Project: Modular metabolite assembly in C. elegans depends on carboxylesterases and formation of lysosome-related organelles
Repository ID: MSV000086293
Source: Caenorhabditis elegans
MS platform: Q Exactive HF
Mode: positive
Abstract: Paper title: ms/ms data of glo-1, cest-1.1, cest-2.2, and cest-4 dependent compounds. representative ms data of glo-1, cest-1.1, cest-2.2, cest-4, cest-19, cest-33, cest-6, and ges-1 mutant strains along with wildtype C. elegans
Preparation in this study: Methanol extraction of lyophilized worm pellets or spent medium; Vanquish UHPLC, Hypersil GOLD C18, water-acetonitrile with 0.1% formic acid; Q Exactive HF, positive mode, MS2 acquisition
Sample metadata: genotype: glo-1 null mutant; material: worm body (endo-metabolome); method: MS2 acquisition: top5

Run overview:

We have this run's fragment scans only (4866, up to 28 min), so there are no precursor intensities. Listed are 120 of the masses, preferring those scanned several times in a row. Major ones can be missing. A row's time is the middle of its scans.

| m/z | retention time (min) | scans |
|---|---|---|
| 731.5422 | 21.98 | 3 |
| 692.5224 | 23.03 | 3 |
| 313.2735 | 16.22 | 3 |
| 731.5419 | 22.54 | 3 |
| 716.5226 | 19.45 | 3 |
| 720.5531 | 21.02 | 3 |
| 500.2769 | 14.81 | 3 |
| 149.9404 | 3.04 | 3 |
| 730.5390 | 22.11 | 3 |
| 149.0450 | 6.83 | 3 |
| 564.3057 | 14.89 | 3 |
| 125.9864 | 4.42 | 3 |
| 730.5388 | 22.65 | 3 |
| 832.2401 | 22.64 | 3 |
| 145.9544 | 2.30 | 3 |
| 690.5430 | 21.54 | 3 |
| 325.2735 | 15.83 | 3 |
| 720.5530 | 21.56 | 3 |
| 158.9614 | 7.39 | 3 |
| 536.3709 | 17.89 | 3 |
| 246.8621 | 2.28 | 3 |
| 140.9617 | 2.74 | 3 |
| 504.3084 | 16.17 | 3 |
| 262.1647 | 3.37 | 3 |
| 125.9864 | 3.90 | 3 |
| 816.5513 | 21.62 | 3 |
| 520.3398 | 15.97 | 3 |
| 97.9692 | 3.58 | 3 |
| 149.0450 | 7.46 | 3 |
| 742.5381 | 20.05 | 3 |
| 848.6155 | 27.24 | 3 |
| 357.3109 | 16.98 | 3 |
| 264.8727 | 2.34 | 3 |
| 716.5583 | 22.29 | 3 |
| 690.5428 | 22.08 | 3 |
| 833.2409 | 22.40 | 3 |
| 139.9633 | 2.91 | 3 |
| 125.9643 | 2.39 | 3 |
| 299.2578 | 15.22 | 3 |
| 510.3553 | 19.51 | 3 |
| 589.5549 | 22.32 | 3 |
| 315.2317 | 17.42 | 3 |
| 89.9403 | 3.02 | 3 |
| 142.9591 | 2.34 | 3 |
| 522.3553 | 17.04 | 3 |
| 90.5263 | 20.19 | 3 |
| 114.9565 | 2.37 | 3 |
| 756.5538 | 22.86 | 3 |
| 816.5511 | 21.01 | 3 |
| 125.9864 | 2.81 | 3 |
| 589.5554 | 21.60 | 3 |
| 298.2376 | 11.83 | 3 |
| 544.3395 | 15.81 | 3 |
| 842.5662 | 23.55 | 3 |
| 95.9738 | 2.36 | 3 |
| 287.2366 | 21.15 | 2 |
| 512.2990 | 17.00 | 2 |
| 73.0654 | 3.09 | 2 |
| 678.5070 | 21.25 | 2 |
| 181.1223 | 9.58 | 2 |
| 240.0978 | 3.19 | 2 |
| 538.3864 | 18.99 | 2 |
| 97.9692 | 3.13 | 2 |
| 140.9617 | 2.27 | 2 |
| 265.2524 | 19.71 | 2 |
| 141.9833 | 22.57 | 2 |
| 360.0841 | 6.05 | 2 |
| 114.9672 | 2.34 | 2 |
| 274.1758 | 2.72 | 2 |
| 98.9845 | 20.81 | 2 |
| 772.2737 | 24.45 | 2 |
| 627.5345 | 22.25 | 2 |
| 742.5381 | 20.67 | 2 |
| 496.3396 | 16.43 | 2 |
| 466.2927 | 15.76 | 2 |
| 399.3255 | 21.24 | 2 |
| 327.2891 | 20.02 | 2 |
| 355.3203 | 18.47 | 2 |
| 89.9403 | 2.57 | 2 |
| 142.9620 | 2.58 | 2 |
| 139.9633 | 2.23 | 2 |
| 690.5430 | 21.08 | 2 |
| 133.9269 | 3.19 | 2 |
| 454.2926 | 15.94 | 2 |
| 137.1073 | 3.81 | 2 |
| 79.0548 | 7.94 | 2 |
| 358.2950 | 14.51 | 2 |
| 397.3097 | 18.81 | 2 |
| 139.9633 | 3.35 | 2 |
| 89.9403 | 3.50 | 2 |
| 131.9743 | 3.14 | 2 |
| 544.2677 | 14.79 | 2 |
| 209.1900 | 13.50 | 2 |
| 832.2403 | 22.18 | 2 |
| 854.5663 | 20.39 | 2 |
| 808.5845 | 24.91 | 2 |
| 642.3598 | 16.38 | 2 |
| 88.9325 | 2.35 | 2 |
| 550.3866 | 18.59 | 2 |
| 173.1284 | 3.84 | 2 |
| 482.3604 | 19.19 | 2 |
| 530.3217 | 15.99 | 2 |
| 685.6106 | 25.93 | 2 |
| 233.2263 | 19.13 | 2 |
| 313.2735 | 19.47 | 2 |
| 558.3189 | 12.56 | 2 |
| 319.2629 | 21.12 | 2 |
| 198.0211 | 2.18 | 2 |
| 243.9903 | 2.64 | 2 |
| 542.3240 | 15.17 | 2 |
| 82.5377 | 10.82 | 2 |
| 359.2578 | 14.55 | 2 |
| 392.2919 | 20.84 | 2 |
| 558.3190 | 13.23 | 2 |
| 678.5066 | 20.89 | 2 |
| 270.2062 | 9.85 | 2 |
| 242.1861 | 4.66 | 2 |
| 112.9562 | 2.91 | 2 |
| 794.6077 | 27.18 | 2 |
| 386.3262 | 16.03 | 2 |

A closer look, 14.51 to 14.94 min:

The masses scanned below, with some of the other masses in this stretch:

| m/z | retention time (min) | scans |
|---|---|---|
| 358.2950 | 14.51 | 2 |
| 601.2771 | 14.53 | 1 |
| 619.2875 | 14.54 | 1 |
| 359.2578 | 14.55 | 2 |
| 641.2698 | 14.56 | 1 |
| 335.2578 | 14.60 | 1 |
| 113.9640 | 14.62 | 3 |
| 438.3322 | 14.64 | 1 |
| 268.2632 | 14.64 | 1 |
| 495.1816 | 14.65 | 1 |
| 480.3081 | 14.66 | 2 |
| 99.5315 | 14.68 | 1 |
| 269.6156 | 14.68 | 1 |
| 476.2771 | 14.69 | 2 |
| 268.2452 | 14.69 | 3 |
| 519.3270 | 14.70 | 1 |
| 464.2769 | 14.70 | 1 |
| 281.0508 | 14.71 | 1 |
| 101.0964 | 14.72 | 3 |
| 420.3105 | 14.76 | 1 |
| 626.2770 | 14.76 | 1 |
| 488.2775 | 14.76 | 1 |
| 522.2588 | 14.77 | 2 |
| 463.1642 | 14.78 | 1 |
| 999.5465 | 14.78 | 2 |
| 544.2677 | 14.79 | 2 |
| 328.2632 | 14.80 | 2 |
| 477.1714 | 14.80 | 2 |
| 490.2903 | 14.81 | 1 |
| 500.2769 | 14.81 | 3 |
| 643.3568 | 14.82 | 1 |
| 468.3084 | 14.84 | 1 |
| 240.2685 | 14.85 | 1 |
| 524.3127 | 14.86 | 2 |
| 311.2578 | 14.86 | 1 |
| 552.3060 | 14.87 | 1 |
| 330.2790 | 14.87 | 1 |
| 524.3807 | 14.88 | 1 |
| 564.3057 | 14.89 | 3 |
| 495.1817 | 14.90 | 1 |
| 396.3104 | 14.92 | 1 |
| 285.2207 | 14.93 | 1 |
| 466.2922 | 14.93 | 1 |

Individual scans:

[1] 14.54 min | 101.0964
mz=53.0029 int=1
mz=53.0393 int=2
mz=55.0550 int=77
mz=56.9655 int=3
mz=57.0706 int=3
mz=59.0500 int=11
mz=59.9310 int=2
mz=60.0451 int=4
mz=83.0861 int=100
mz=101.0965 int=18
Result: Ion C6H13O+, likely [M+H]+ of C6H12O; structure open. Estimated probability 0.89.
Assigned peaks: 55.0550 C4H7+ loss of C2H6O | 59.0500 C3H7O+ loss of C3H6 | 83.0861 C6H11+ loss of H2O | 101.0965 C6H13O+ (precursor)
Chance of each structure for C6H12O [M+H]+: Ethyl isopropyl ketone, CCC(=O)C(C)C, p=12% | Methyl isobutyl ketone, CC(=O)CC(C)C, p=3% | something else, p=85%

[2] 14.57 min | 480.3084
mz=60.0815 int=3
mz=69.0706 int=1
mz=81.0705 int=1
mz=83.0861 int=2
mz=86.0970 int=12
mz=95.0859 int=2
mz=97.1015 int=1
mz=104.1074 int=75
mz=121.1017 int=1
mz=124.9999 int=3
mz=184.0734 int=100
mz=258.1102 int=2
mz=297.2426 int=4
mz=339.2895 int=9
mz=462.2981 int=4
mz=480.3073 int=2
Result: The ion is C23H47NO7P+. Estimated probability 1.00. Class: Glycerophospholipids.
Assigned peaks: 86.0970 C5H12N+ | 104.1074 C5H14NO+ | 184.0734 C5H15NO4P+ | 480.3073 C23H47NO7P+ (precursor)

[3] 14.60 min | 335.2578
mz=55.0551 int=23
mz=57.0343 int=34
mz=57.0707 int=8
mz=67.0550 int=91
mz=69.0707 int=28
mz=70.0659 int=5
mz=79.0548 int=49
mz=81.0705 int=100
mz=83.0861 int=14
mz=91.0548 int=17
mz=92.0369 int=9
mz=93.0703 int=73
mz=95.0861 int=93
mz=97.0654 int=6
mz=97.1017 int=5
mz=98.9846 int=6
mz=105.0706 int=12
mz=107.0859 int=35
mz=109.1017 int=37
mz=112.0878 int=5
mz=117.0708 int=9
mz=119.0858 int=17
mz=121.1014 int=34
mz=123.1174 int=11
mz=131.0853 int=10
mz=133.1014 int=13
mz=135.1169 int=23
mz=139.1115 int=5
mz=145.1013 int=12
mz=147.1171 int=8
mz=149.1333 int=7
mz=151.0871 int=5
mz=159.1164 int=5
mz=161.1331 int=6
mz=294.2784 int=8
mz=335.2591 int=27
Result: The ion is C21H35O3+. Possibly formed in the source. Estimated probability 1.00.
Assigned peaks: 55.0551 C4H7+ | 57.0343 C3H5O+ | 57.0707 C4H9+ | 67.0550 C5H7+ | 69.0707 C5H9+ | 79.0548 C6H7+ | 81.0705 C6H9+ | 83.0861 C6H11+ | 91.0548 C7H7+ | 93.0703 C7H9+ | 95.0861 C7H11+ | 97.0654 C6H9O+ | 97.1017 C7H13+ | 105.0706 C8H9+ | 107.0859 C8H11+ | 109.1017 C8H13+ | 117.0708 C9H9+ | 119.0858 C9H11+ | 121.1014 C9H13+ | 123.1174 C9H15+ | 131.0853 C10H11+ | 133.1014 C10H13+ | 135.1169 C10H15+ | 139.1115 C9H15O+ | 145.1013 C11H13+ | 147.1171 C11H15+ | 149.1333 C11H17+ | 161.1331 C12H17+ | 335.2591 C21H35O3+ (precursor)

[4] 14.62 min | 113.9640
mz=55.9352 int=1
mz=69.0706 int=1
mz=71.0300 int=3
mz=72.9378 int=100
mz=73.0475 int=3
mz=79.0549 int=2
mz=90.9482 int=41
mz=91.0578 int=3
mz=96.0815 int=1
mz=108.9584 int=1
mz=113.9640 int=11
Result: Probably not a sample metabolite as such: iron adduct ion, FeC2H4NO+. Estimated probability 0.97.

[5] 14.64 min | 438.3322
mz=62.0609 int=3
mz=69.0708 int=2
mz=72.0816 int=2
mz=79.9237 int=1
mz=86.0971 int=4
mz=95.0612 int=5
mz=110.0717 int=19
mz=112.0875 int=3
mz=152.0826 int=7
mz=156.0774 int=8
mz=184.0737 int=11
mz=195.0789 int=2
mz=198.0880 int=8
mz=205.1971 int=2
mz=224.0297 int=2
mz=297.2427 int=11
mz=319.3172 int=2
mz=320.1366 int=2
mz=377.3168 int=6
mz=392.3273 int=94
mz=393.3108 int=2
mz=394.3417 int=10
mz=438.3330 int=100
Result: Best ion formula, uncertain: C24H44N3O4+.

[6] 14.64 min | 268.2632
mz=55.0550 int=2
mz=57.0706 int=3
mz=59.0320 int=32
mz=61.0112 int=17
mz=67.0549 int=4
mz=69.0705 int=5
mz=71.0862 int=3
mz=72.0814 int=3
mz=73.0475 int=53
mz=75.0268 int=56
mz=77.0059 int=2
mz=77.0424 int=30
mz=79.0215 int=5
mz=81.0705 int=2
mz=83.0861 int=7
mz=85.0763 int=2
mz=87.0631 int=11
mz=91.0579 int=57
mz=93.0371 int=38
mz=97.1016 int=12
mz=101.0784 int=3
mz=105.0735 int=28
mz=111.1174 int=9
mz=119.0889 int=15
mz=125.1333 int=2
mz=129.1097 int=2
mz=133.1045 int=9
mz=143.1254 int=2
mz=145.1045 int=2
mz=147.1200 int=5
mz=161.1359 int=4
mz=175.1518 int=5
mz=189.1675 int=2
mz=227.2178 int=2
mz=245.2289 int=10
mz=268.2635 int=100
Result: Best ion formula, uncertain: C17H34NO+. Much of the strong signal is not assigned to this ion.

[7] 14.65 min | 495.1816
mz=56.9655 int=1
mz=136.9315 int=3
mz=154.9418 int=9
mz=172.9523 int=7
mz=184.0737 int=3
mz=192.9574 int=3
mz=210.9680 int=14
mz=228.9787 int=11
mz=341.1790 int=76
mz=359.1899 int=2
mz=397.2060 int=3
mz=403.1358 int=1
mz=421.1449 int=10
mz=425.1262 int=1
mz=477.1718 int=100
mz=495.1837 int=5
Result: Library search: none. Ranked ion formulas (unconfirmed): C26H32NaO6S+, score 0.14.

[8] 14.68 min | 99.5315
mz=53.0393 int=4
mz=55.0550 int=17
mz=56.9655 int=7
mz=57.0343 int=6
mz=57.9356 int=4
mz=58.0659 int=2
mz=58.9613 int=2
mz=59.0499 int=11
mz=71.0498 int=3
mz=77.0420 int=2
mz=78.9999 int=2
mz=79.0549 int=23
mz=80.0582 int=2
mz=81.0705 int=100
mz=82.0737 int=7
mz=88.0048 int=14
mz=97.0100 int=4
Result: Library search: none. No confident formula.

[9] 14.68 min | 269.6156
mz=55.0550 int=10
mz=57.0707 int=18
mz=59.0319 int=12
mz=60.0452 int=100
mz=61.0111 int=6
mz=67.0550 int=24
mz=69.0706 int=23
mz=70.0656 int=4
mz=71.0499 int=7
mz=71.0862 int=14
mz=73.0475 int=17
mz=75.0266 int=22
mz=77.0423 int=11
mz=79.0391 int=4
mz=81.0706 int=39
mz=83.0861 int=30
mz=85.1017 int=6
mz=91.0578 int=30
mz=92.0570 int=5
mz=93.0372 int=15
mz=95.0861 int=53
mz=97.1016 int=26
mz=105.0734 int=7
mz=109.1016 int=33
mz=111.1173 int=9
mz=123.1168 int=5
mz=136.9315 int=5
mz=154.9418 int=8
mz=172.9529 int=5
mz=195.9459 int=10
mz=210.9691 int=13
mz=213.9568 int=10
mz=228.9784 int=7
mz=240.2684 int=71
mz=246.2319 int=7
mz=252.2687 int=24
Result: Reads as inorganic or metal-containing ion. A better scan would help confirm this. Estimated probability 0.78.

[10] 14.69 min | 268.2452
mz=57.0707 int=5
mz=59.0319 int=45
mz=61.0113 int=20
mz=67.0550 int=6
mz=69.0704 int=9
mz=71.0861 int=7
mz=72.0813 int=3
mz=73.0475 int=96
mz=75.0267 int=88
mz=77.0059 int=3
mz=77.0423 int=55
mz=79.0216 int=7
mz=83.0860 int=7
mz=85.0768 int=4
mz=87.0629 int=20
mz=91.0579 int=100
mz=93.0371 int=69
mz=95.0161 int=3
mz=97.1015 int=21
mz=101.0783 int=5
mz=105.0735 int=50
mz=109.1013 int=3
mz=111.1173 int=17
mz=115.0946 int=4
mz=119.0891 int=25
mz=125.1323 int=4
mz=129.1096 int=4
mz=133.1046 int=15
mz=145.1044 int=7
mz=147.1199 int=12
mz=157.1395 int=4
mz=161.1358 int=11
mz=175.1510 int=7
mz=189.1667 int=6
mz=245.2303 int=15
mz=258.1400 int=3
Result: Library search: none. No confident formula. Low-mass fragments fit 67.0550 C5H7+.

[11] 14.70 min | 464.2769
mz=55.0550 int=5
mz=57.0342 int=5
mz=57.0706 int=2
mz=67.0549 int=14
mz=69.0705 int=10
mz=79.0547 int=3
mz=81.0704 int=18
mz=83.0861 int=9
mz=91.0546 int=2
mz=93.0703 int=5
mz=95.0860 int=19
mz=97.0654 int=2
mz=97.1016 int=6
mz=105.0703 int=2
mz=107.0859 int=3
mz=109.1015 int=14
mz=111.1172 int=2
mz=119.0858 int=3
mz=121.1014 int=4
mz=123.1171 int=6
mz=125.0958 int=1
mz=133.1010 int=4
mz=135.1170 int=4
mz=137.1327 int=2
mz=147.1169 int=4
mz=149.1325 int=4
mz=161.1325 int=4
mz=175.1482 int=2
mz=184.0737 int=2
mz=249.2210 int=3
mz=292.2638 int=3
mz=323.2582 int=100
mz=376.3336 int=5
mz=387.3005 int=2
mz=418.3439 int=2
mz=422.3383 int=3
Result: lysophosphatidylethanolamine; LPE 17:2; C22H42NO7P; [M+H]+. Double-bond position and branching are not determined.
Assigned peaks: 55.0550 C4H7+ | 57.0342 C3H5O+ | 67.0549 C5H7+ | 69.0705 C5H9+ | 81.0704 C6H9+ | 83.0861 C6H11+ | 93.0703 C7H9+ | 95.0860 C7H11+ | 97.1016 C7H13+ | 109.1015 C8H13+ | 123.1171 C9H15+ | 133.1010 C10H13+ | 135.1170 C10H15+ | 147.1169 C11H15+ | 161.1325 C12H17+

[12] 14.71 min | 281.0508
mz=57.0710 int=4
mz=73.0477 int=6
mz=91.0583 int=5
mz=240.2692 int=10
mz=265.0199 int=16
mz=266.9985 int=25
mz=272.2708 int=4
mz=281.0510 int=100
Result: Reads as siloxane background ion. Estimated probability 0.95.

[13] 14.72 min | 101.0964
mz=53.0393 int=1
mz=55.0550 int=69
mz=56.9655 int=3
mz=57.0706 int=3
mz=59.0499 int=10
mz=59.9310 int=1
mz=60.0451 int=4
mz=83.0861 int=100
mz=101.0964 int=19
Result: Ion C6H13O+, likely [M+H]+ of C6H12O; structure open. Estimated probability 0.89.
Assigned peaks: 55.0550 C4H7+ loss of C2H6O | 59.0499 C3H7O+ loss of C3H6 | 83.0861 C6H11+ loss of H2O | 101.0964 C6H13O+ (precursor)
Chance of each structure for C6H12O [M+H]+: Ethyl isopropyl ketone, CCC(=O)C(C)C, p=12% | Methyl isobutyl ketone, CC(=O)CC(C)C, p=3% | something else, p=85%

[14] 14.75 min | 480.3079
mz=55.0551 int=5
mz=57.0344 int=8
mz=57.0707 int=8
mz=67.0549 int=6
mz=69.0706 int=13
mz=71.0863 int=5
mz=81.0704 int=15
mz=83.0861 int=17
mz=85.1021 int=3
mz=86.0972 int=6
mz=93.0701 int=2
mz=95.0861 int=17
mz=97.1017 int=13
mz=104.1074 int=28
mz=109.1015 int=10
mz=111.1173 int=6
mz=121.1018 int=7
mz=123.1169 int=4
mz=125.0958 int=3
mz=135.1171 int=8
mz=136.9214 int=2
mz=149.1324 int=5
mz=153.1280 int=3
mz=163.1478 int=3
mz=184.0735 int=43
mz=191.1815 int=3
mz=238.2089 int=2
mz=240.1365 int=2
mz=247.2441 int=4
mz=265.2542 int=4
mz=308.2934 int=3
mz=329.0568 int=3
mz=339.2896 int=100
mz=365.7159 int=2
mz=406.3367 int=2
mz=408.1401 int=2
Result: The ion is C23H47NO7P+. Estimated probability 1.00. Class: Glycerophospholipids.
Assigned peaks: 55.0551 C4H7+ | 57.0344 C3H5O+ | 57.0707 C4H9+ | 67.0549 C5H7+ | 69.0706 C5H9+ | 71.0863 C5H11+ | 81.0704 C6H9+ | 83.0861 C6H11+ | 86.0972 C5H12N+ | 95.0861 C7H11+ | 97.1017 C7H13+ | 104.1074 C5H14NO+ | 109.1015 C8H13+ | 111.1173 C8H15+ | 121.1018 C9H13+ | 135.1171 C10H15+ | 149.1324 C11H17+ | 184.0735 C5H15NO4P+

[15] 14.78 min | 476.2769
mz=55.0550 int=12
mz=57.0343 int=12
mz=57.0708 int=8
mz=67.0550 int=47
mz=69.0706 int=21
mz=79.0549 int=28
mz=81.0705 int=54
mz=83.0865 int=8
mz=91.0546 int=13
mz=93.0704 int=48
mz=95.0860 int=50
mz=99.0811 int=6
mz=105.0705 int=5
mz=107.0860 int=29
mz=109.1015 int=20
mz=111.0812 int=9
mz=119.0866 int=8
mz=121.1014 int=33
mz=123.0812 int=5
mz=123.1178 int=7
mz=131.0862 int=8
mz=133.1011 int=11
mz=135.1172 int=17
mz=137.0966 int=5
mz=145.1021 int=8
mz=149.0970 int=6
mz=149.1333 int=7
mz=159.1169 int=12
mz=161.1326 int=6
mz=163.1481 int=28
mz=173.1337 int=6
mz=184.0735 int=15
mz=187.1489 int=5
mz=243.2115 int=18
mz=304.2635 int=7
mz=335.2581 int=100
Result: The ion is C23H43NO7P+. Estimated probability 1.00. Class: Glycerophospholipids.
Assigned peaks: 55.0550 C4H7+ | 57.0343 C3H5O+ | 57.0708 C4H9+ | 67.0550 C5H7+ | 69.0706 C5H9+ | 79.0549 C6H7+ | 81.0705 C6H9+ | 83.0865 C6H11+ | 91.0546 C7H7+ | 93.0704 C7H9+ | 95.0860 C7H11+ | 99.0811 C6H11O+ | 105.0705 C8H9+ | 107.0860 C8H11+ | 109.1015 C8H13+ | 111.0812 C7H11O+ | 119.0866 C9H11+ | 121.1014 C9H13+ | 123.0812 C8H11O+ | 123.1178 C9H15+ | 131.0862 C10H11+ | 133.1011 C10H13+ | 135.1172 C10H15+ | 137.0966 C9H13O+ | 145.1021 C11H13+ | 149.0970 C10H13O+ | 149.1333 C11H17+ | 159.1169 C12H15+ | 161.1326 C12H17+ | 163.1481 C12H19+ | 173.1337 C13H17+ | 184.0735 C5H15NO4P+ | 187.1489 C14H19+ | 243.2115 C18H27+

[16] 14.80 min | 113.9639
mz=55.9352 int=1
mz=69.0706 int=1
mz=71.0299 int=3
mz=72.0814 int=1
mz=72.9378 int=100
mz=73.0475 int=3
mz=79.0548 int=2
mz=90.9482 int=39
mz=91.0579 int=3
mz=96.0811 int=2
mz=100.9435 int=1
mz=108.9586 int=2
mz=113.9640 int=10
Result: Probably not a sample metabolite as such: iron adduct ion, FeC2H4NO+. Estimated probability 0.97.

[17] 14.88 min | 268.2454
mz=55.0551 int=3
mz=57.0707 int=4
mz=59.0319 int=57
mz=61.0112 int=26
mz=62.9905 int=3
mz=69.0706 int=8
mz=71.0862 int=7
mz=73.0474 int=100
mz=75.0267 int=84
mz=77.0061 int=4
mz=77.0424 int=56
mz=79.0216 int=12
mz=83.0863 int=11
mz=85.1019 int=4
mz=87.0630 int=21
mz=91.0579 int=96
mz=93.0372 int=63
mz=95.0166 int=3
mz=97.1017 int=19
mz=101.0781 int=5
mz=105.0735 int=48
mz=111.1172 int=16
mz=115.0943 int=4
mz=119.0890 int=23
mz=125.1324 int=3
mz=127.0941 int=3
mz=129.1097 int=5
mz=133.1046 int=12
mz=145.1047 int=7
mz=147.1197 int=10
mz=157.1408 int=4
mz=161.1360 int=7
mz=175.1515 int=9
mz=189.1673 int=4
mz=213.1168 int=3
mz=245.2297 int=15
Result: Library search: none. No confident formula.

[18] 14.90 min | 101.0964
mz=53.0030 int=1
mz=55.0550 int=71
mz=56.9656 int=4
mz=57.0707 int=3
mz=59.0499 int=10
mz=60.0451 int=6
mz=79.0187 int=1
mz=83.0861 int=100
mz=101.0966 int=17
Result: Ion C6H13O+, likely [M+H]+ of C6H12O; structure open. Estimated probability 0.89.
Assigned peaks: 55.0550 C4H7+ loss of C2H6O | 59.0499 C3H7O+ loss of C3H6 | 83.0861 C6H11+ loss of H2O | 101.0966 C6H13O+ (precursor)
Chance of each structure for C6H12O [M+H]+: Ethyl isopropyl ketone, CCC(=O)C(C)C, p=12% | Methyl isobutyl ketone, CC(=O)CC(C)C, p=3% | something else, p=85%

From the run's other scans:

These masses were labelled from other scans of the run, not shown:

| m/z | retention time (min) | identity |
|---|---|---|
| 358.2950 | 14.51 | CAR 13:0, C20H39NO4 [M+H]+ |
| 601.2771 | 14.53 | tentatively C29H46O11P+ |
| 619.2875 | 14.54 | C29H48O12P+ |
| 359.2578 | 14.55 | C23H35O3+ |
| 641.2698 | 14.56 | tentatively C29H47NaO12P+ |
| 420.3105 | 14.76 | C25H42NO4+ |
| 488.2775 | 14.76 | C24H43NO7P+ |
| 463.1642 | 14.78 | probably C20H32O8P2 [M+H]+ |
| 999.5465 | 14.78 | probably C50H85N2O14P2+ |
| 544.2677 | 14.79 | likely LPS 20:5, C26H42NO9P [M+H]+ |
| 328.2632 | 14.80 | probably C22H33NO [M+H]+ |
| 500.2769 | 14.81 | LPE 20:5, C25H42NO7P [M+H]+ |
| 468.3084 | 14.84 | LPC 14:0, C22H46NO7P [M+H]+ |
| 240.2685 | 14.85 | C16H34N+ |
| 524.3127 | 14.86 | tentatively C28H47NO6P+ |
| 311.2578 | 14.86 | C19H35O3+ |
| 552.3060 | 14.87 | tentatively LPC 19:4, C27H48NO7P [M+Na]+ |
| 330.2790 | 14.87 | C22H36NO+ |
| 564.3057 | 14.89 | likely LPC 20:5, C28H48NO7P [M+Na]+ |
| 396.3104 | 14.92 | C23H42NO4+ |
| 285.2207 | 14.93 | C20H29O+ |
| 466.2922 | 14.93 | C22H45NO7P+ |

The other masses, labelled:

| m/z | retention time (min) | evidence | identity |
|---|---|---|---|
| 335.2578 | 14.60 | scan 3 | C21H35O3+ |
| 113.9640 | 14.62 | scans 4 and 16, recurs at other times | probably an iron adduct ion (perhaps background, or a peak's tail) |
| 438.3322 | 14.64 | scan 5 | tentatively C24H44N3O4+ |
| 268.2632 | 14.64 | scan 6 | tentatively C17H34NO+ (the spectrum may be mixed) |
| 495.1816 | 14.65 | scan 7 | unlabelled |
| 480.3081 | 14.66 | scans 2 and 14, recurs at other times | C23H47NO7P+ (perhaps background, or a peak's tail) |
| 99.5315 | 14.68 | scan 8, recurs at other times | unlabelled (perhaps background, or a peak's tail) |
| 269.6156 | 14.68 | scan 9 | probably an inorganic or metal-containing ion |
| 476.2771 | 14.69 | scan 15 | C23H43NO7P+ |
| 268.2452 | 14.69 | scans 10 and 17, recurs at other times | unlabelled (perhaps background, or a peak's tail) |
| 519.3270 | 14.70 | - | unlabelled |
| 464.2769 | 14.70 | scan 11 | LPE 17:2, C22H42NO7P [M+H]+ |
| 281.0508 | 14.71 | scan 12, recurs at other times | probably a siloxane background ion (perhaps background, or a peak's tail) |
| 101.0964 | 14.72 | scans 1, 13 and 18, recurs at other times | probably C6H12O [M+H]+ (perhaps background, or a peak's tail) |
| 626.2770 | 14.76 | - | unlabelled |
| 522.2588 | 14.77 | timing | probably [M+Na]+ of the molecule that gives 500.2769 (LPE 20:5) |
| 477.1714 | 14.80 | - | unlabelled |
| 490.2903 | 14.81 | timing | probably [M+Na]+ of the molecule that gives 468.3084 (LPC 14:0) |
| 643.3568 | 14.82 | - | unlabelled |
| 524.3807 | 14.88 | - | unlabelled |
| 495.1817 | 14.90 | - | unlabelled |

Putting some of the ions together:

- At 14.81 min, 2 masses probably come from one molecule, LPE 20:5 (C25H42NO7P): 500.2769 [M+H]+ and 522.2588 [M+Na]+.
- At 14.84 min, 2 masses probably come from one molecule, LPC 14:0 (C22H46NO7P): 468.3084 [M+H]+ and 490.2903 [M+Na]+.